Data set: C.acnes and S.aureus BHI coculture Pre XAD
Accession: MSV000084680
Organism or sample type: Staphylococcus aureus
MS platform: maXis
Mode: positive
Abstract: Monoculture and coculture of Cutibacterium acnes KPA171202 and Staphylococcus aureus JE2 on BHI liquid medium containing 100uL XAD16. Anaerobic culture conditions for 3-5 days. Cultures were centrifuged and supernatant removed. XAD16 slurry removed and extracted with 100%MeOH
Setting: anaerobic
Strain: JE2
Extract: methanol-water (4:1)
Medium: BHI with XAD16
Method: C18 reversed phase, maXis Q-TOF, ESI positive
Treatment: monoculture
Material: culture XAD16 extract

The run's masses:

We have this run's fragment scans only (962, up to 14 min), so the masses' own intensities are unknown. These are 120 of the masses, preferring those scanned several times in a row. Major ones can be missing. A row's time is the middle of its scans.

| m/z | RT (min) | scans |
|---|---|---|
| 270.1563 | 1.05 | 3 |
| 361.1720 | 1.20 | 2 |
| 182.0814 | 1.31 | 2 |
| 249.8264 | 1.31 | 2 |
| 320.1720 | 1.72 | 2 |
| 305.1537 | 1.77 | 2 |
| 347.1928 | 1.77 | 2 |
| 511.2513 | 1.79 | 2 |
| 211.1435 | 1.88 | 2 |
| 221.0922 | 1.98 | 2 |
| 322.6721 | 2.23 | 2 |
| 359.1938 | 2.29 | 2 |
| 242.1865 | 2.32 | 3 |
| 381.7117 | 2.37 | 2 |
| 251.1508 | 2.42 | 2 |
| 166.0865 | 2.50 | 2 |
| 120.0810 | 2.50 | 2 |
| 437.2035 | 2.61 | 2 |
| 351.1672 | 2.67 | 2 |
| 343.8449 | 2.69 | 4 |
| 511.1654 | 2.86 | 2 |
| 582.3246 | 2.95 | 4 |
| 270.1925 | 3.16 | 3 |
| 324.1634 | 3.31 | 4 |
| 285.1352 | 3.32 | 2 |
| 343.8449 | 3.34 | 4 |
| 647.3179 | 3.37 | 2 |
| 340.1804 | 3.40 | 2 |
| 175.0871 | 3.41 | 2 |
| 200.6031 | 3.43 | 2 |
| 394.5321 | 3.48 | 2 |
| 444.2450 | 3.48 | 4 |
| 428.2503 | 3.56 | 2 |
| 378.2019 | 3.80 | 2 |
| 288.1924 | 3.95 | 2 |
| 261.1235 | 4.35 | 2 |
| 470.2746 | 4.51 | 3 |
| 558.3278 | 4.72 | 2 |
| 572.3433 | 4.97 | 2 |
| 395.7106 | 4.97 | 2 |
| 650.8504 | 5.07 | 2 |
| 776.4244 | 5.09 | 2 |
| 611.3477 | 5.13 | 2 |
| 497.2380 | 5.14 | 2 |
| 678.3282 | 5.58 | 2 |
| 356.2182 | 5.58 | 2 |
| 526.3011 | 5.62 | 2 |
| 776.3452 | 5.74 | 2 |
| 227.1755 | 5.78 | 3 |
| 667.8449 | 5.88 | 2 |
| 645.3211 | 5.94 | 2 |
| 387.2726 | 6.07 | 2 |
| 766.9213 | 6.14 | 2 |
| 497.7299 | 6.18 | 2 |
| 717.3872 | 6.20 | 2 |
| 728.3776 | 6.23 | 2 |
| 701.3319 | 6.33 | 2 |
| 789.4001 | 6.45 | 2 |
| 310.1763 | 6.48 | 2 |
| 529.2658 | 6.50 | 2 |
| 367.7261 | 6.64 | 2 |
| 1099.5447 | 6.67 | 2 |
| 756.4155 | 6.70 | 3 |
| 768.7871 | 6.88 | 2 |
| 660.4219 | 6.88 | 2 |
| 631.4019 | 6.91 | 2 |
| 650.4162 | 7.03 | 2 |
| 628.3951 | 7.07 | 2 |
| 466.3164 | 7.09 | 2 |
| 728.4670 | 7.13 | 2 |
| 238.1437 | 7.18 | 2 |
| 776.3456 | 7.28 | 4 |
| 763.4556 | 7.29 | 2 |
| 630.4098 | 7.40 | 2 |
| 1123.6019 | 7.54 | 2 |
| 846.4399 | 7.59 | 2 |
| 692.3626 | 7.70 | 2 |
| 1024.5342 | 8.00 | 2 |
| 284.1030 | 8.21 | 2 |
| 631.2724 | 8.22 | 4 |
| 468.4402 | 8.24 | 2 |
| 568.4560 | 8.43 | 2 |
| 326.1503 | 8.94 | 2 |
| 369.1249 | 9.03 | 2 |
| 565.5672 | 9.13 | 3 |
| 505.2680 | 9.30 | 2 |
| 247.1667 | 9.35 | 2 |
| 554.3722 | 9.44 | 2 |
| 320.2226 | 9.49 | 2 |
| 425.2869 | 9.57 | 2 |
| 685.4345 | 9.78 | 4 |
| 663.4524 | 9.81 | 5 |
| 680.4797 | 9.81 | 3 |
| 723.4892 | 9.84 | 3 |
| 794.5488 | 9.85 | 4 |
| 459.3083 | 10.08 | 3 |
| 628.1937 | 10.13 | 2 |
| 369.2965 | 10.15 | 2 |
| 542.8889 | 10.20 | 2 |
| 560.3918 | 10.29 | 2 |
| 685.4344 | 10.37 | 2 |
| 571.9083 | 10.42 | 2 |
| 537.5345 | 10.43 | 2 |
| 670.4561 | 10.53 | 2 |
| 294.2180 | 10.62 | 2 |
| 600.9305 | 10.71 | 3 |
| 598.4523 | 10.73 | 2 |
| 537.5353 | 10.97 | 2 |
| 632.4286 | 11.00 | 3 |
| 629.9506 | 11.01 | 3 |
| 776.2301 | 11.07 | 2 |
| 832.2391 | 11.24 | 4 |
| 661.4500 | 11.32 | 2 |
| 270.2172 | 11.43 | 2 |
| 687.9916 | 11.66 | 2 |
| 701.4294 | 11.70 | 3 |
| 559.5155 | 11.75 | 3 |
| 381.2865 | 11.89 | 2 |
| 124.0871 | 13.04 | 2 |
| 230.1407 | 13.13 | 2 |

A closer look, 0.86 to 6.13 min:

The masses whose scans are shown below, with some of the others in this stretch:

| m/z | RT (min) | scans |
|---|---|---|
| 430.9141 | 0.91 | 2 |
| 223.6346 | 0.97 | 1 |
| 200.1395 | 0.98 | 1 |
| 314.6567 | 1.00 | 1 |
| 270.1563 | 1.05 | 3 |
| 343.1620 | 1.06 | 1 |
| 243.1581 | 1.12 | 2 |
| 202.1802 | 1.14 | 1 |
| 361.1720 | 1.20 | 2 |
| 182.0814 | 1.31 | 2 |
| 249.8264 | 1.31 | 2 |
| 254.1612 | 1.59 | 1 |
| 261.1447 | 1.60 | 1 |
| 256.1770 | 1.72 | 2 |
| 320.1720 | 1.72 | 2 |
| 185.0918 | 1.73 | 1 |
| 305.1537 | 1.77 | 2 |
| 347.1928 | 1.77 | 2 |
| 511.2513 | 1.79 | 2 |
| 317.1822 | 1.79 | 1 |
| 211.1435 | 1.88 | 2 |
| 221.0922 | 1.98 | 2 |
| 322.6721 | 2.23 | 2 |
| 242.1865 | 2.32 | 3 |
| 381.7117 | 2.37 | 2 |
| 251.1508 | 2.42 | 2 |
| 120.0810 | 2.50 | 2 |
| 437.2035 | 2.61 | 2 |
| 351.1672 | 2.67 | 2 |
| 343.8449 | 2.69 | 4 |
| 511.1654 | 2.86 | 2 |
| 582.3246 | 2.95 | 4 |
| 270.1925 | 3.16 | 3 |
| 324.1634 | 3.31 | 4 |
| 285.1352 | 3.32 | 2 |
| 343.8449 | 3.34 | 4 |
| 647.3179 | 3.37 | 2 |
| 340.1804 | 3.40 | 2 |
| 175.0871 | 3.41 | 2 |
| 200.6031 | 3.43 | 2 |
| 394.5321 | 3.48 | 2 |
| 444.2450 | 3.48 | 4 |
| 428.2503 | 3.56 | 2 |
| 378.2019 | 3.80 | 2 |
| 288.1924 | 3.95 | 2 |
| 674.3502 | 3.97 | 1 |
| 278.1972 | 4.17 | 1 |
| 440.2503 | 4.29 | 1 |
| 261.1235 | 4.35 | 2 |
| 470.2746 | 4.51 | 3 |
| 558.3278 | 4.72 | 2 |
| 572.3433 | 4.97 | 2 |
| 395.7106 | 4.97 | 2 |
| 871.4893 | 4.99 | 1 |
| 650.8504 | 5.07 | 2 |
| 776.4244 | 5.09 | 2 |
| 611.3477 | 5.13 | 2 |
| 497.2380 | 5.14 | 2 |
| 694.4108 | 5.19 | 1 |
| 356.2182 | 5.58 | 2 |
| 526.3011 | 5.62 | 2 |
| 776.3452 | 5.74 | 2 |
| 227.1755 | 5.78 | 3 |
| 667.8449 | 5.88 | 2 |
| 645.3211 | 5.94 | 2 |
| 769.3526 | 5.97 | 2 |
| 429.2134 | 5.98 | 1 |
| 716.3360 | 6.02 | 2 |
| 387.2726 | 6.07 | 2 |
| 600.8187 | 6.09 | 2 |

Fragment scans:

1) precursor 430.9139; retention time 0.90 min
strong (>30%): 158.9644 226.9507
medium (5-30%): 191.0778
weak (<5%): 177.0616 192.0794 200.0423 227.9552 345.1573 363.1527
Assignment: Likely salt cluster ion.

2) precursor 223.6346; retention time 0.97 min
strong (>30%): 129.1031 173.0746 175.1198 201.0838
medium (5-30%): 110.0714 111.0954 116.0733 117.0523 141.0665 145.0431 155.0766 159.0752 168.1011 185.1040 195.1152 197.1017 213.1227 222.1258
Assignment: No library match. No formula scored well.

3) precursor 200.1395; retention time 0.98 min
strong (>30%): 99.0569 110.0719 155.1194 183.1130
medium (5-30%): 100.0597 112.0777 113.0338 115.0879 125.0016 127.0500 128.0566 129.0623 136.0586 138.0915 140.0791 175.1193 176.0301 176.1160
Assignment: Best ion formula, uncertain: C9H18N3O2+. This scan alone may not settle the call.

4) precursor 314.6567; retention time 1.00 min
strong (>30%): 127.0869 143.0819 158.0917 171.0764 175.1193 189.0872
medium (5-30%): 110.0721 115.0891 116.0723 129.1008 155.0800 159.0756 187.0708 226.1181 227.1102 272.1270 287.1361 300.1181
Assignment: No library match. No formula scored well.

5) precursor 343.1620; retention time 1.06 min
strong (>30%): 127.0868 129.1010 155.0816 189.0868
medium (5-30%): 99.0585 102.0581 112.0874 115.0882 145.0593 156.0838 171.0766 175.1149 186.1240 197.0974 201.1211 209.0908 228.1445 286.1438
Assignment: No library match. No formula scored well.

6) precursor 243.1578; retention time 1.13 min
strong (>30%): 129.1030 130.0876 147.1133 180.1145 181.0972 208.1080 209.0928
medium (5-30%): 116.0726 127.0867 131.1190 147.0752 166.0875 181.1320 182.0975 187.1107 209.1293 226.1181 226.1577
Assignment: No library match. No formula scored well.

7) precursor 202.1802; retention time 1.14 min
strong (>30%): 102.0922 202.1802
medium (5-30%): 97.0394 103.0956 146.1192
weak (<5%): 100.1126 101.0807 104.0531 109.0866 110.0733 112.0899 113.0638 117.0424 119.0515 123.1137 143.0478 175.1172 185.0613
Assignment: [M+H]+ of C11H23NO2; best candidate, uncertain: 4-Hydroxy-1-(2-hydroxyethyl)-2,2,6,6-tetramethylpiperidine, CC1(C)CC(O)CC(C)(C)N1CCO. This scan alone may not settle the call.
Candidates for C11H23NO2 [M+H]+, with the chance of each:
- 0.57 4-Hydroxy-1-(2-hydroxyethyl)-2,2,6,6-tetramethylpiperidine, CC1(C)CC(O)CC(C)(C)N1CCO
- 0.04 1-(2-hydroxyethyl)-2,2,5,6-tetramethylpiperidin-4-ol, CC1C(O)CC(C)(C)N(CCO)C1C
- 0.03 1-hydroxy-2,2,6-trimethyl-6-propylpiperidin-4-ol, CCCC1(C)CC(O)CC(C)(C)N1O
- 0.36 other
Fragment ions:
- 202.1802 = C11H24NO2+ precursor
- 102.0922 = C5H12NO+

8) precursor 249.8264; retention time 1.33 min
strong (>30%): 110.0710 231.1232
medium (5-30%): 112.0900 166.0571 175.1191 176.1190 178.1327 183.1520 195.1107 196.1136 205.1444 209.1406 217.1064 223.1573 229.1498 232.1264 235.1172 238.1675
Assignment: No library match. No formula scored well.

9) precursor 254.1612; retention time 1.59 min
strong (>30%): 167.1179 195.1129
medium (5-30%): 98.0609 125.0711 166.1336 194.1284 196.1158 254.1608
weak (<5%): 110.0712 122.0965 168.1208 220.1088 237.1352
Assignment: [M+H]+ of C11H19N5O2; a weak lead is Verpacamide A, NC(N)=NCCCC1NC(=O)C2CCCN2C1=O or something close to it.
Fragment ions:
- 254.1608 = C11H20N5O2+ precursor
- 195.1129 = C10H15N2O2+
- 194.1284 = C10H16N3O+
- 167.1179 = C9H15N2O+
- 166.1336 = C9H16N3+
- 125.0711 = C6H9N2O+
- 98.0609 = C5H8NO+

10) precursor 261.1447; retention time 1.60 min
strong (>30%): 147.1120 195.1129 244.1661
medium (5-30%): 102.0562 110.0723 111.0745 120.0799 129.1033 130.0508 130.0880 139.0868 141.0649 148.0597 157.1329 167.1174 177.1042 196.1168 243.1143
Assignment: Best ion formula, uncertain: C11H21N2O5+. The call may need more than this one scan.
Fragment ions:
- 195.1129 = C10H15N2O2+
- 167.1174 = C9H15N2O+
- 157.1329 = C8H17N2O+
- 148.0597 = C5H10NO4+
- 147.1120 = C6H15N2O2+
- 139.0868 = C7H11N2O+
- 130.0508 = C5H8NO3+
- 129.1033 = C6H13N2O+
- 120.0799 = C8H10N+

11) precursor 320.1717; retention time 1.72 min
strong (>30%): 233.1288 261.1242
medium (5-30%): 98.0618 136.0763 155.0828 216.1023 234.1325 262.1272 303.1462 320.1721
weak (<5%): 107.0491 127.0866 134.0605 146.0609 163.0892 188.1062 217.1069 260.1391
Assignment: [M+H]+ of C15H21N5O3; a weak lead is N=C(N)NCCCC1NC(=O)C(Cc2ccc(O)cc2)NC1=O or something close to it.
Fragment ions:
- 320.1721 = C15H22N5O3+ precursor
- 303.1462 = C15H19N4O3+
- 261.1242 = C14H17N2O3+
- 233.1288 = C13H17N2O2+
- 216.1023 = C13H14NO2+
- 136.0763 = C8H10NO+
- 107.0491 = C7H7O+

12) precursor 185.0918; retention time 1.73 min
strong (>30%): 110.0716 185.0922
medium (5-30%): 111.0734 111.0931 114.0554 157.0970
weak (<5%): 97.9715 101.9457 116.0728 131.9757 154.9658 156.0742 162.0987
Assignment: Best ion formula, uncertain: C8H13N2O3+. This scan alone may not settle the call.

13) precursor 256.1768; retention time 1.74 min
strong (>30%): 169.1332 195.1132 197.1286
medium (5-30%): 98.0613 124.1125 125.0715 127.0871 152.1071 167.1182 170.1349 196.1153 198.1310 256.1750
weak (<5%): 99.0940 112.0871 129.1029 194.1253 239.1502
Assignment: Best ion formula, uncertain: C11H22N5O2+.
Candidates for C11H21N5O2 [M+H]+, with the chance of each:
- 0.16 CC(C)C1NC(=O)C(CCCNC(=N)N)NC1=O (in silico)
- 0.84 other
Fragment ions:
- 256.1750 = C11H22N5O2+ precursor
- 239.1502 = C11H19N4O2+
- 197.1286 = C10H17N2O2+
- 195.1132 = C10H15N2O2+
- 169.1332 = C9H17N2O+
- 167.1182 = C9H15N2O+
- 152.1071 = C9H14NO+
- 129.1029 = C6H13N2O+
- 127.0871 = C6H11N2O+
- 125.0715 = C6H9N2O+
- 124.1125 = C8H14N+

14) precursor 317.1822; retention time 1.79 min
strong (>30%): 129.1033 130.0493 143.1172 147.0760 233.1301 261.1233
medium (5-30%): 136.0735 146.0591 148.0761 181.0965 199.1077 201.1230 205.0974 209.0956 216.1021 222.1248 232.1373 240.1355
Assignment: C13H25N4O5+; most likely C13H24N4O5 as [M+H]+. No structure assigned.
Fragment ions:
- 240.1355 = C11H18N3O3+
- 222.1248 = C11H16N3O2+
- 216.1021 = C11H12N4O+•
- 205.0974 = C11H13N2O2+
- 201.1230 = C9H17N2O3+
- 199.1077 = C9H15N2O3+
- 181.0965 = C9H13N2O2+
- 148.0761 = C9H10NO+
- 147.0760 = C5H11N2O3+
- 143.1172 = C7H15N2O+
- 130.0493 = C5H8NO3+
- 129.1033 = C6H13N2O+

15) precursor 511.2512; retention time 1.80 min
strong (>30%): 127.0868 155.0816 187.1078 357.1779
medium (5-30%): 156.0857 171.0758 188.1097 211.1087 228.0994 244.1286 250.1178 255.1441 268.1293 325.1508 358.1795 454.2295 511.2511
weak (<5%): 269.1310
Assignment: [M+H]+ of C22H34N6O8; a weak lead is CC(NC(=O)C1CCCN1C(=O)CNC(=O)C1CC(O)CN1C(=O)C1CCCN1C(=O)CN)C(=O)O or something close to it.
Fragment ions:
- 511.2511 = C22H35N6O8+ precursor
- 454.2295 = C20H32N5O7+
- 357.1779 = C15H25N4O6+
- 325.1508 = C14H21N4O5+
- 268.1293 = C12H18N3O4+
- 244.1286 = C10H18N3O4+
- 211.1087 = C10H15N2O3+
- 187.1078 = C8H15N2O3+
- 171.0758 = C7H11N2O3+
- 155.0816 = C7H11N2O2+
- 127.0868 = C6H11N2O+

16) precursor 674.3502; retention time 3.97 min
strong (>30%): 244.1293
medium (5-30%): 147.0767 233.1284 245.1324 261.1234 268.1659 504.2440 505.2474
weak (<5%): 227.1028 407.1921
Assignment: [M+H]+ of C32H47N7O9; a weak lead is CC(N)C(=O)NC(C(=O)N1CCCC1C(=O)NC(Cc1ccc(O)cc1)C(=O)N1CCCC1C(=O)NC(CCC(N)=O)C(=O)O)C(C)C or something close to it.
Fragment ions:
- 407.1921 = C19H27N4O6+
- 268.1659 = C13H22N3O3+
- 261.1234 = C14H17N2O3+
- 233.1284 = C13H17N2O2+
- 147.0767 = C5H11N2O3+

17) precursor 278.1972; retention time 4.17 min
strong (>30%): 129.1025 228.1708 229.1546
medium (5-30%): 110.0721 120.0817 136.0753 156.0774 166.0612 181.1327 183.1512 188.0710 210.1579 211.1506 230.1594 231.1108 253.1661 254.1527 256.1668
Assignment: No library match. No formula scored well.

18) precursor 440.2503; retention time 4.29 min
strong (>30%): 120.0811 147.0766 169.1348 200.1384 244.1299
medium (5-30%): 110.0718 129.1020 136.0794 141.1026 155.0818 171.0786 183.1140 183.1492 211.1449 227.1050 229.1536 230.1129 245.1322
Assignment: Best ion formula, uncertain: C20H34N5O6+.
Fragment ions:
- 244.1299 = C10H18N3O4+
- 230.1129 = C9H16N3O4+
- 227.1050 = C13H13N3O+•
- 211.1449 = C11H19N2O2+
- 200.1384 = C9H18N3O2+
- 183.1492 = C10H19N2O+
- 183.1140 = C9H15N2O2+
- 171.0786 = C10H9N3+•
- 169.1348 = C9H17N2O+
- 155.0818 = C7H11N2O2+
- 147.0766 = C5H11N2O3+
- 141.1026 = C7H13N2O+
- 129.1020 = C6H13N2O+
- 120.0811 = C8H10N+
- 110.0718 = C5H8N3+

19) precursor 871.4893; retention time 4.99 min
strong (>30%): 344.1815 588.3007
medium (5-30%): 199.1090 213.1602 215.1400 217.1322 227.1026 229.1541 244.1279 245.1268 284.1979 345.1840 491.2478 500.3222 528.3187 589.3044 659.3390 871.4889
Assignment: C43H67N8O11+; most likely C43H66N8O11 as [M+H]+. No structure assigned.
Fragment ions:
- 871.4889 = C43H67N8O11+ precursor
- 284.1979 = C14H26N3O3+
- 245.1268 = C10H13N8+
- 229.1541 = C11H21N2O3+
- 227.1026 = C10H15N2O4+
- 215.1400 = C10H19N2O3+
- 213.1602 = C11H21N2O2+
- 199.1090 = C9H15N2O3+

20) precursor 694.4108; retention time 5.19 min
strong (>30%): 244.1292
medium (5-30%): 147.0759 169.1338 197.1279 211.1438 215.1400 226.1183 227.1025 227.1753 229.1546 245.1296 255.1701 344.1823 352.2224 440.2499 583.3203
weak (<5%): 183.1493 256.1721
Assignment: C33H56N7O9+; most likely C33H55N7O9 as [M+H]+. No structure assigned.
Fragment ions:
- 440.2499 = C20H34N5O6+
- 352.2224 = C18H30N3O4+
- 255.1701 = C13H23N2O3+
- 229.1546 = C11H21N2O3+
- 227.1753 = C12H23N2O2+
- 227.1025 = C10H15N2O4+
- 226.1183 = C10H16N3O3+
- 215.1400 = C10H19N2O3+
- 211.1438 = C11H19N2O2+
- 197.1279 = C10H17N2O2+
- 183.1493 = C10H19N2O+
- 169.1338 = C9H17N2O+
- 147.0759 = C5H11N2O3+

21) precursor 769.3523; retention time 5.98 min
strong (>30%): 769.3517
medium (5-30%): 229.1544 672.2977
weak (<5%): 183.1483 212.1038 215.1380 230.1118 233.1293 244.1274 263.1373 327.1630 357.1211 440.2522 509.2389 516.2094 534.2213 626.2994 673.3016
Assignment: C39H50N6NaO9+; most likely C39H50N6O9 as [M+Na]+. No structure assigned. Another ion of the same compound would help confirm this.
Fragment ions:
- 769.3517 = C39H50N6NaO9+ precursor
- 672.2977 = C34H43N5NaO8+
- 263.1373 = C12H20N2NaO3+
- 244.1274 = C8H19N3NaO4+
- 230.1118 = C7H17N3NaO4+
- 229.1544 = C11H21N2O3+

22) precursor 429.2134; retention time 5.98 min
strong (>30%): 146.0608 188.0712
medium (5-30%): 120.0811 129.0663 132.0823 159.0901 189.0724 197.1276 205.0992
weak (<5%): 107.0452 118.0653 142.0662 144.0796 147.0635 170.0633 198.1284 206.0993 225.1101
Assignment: C22H29N4O5+; most likely C22H28N4O5 as [M+H]+. No structure assigned.
Fragment ions:
- 197.1276 = C10H17N2O2+
- 188.0712 = C11H10NO2+
- 146.0608 = C9H8NO+
- 129.0663 = C5H9N2O2+
- 120.0811 = C8H10N+
- 118.0653 = C8H8N+

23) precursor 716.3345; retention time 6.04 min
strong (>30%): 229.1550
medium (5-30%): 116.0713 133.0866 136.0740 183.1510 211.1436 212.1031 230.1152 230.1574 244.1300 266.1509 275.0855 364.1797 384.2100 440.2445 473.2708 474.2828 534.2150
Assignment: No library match. No formula scored well. Fragments with one fitting formula: 133.0866 C6H13O3+, 116.0713 C5H10NO2+.

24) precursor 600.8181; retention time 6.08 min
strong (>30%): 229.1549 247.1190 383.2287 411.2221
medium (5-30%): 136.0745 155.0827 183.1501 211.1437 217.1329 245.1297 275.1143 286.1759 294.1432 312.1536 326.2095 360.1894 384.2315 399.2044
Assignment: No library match. No formula scored well.

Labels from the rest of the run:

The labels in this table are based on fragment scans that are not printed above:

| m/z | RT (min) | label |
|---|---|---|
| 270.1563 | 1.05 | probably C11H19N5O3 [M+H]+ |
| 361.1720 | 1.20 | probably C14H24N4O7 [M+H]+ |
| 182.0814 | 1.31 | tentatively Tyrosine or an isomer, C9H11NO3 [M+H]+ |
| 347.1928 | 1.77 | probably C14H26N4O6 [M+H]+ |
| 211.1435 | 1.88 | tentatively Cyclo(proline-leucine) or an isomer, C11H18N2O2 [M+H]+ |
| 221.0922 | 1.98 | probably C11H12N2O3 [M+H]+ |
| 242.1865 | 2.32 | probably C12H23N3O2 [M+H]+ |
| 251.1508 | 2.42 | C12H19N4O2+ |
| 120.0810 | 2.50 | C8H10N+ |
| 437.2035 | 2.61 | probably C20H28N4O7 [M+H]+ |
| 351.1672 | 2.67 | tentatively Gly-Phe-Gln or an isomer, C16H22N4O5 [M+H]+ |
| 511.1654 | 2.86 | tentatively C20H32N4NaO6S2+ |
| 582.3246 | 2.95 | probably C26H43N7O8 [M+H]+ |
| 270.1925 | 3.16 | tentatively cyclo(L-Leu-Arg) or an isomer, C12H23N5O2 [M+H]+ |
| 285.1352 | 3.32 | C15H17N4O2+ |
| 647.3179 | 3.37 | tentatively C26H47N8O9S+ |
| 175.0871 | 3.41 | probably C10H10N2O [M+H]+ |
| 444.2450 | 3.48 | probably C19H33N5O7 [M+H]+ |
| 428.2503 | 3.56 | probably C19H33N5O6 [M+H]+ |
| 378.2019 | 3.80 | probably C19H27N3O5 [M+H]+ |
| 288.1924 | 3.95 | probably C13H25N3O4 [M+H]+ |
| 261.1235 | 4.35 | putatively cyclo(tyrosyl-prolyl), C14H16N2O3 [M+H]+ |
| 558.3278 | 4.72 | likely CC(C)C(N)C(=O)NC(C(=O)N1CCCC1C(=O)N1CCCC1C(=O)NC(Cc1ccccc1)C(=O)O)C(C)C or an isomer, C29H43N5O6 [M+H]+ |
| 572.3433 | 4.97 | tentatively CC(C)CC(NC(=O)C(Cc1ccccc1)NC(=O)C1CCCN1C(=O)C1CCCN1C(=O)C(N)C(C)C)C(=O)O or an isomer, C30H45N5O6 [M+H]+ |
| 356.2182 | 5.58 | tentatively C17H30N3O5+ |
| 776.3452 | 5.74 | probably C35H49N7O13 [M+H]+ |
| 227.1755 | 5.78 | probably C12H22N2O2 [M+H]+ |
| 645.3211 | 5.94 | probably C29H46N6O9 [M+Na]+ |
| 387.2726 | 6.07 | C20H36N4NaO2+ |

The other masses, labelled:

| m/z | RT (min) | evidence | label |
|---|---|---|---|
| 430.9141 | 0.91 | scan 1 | probably a salt cluster ion |
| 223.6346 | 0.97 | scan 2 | unassigned |
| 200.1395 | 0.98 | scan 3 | tentatively C9H18N3O2+ |
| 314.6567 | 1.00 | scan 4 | unassigned |
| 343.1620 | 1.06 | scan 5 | unassigned |
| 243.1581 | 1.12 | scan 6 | unassigned |
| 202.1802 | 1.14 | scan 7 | tentatively 4-Hydroxy-1-(2-hydroxyethyl)-2,2,6,6-tetramethylpiperidine, C11H23NO2 [M+H]+, usually a lab contaminant |
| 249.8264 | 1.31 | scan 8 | unassigned |
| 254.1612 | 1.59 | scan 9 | tentatively Verpacamide A or an isomer, C11H19N5O2 [M+H]+ |
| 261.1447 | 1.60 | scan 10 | tentatively C11H21N2O5+ |
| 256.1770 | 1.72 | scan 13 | tentatively C11H22N5O2+ |
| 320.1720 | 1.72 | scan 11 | tentatively N=C(N)NCCCC1NC(=O)C(Cc2ccc(O)cc2)NC1=O or an isomer, C15H21N5O3 [M+H]+ |
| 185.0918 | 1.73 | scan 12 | tentatively C8H13N2O3+ |
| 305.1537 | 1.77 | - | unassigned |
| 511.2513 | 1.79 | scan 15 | tentatively CC(NC(=O)C1CCCN1C(=O)CNC(=O)C1CC(O)CN1C(=O)C1CCCN1C(=O)CN)C(=O)O or an isomer, C22H34N6O8 [M+H]+ |
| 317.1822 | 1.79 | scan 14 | probably C13H24N4O5 [M+H]+ |
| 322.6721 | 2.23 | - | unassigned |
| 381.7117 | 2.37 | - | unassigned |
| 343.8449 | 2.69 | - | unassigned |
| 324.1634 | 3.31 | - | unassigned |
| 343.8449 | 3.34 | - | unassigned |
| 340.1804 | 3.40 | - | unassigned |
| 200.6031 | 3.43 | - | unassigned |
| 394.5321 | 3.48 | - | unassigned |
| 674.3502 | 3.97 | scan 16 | tentatively CC(N)C(=O)NC(C(=O)N1CCCC1C(=O)NC(Cc1ccc(O)cc1)C(=O)N1CCCC1C(=O)NC(CCC(N)=O)C(=O)O)C(C)C or an isomer, C32H47N7O9 [M+H]+ |
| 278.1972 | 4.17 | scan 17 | unassigned |
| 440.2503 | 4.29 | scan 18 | tentatively C20H34N5O6+ |
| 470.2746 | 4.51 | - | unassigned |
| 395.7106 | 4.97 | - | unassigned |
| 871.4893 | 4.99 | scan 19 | probably C43H66N8O11 [M+H]+ |
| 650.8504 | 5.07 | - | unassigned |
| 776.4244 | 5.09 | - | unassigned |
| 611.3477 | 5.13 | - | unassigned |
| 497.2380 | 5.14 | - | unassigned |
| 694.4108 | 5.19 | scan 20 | probably C33H55N7O9 [M+H]+ |
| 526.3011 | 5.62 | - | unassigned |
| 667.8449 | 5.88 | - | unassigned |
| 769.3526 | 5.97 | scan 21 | probably C39H50N6O9 [M+Na]+ |
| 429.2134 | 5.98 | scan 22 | probably C22H28N4O5 [M+H]+ |
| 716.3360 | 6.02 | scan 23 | unassigned |
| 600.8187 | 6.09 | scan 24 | unassigned |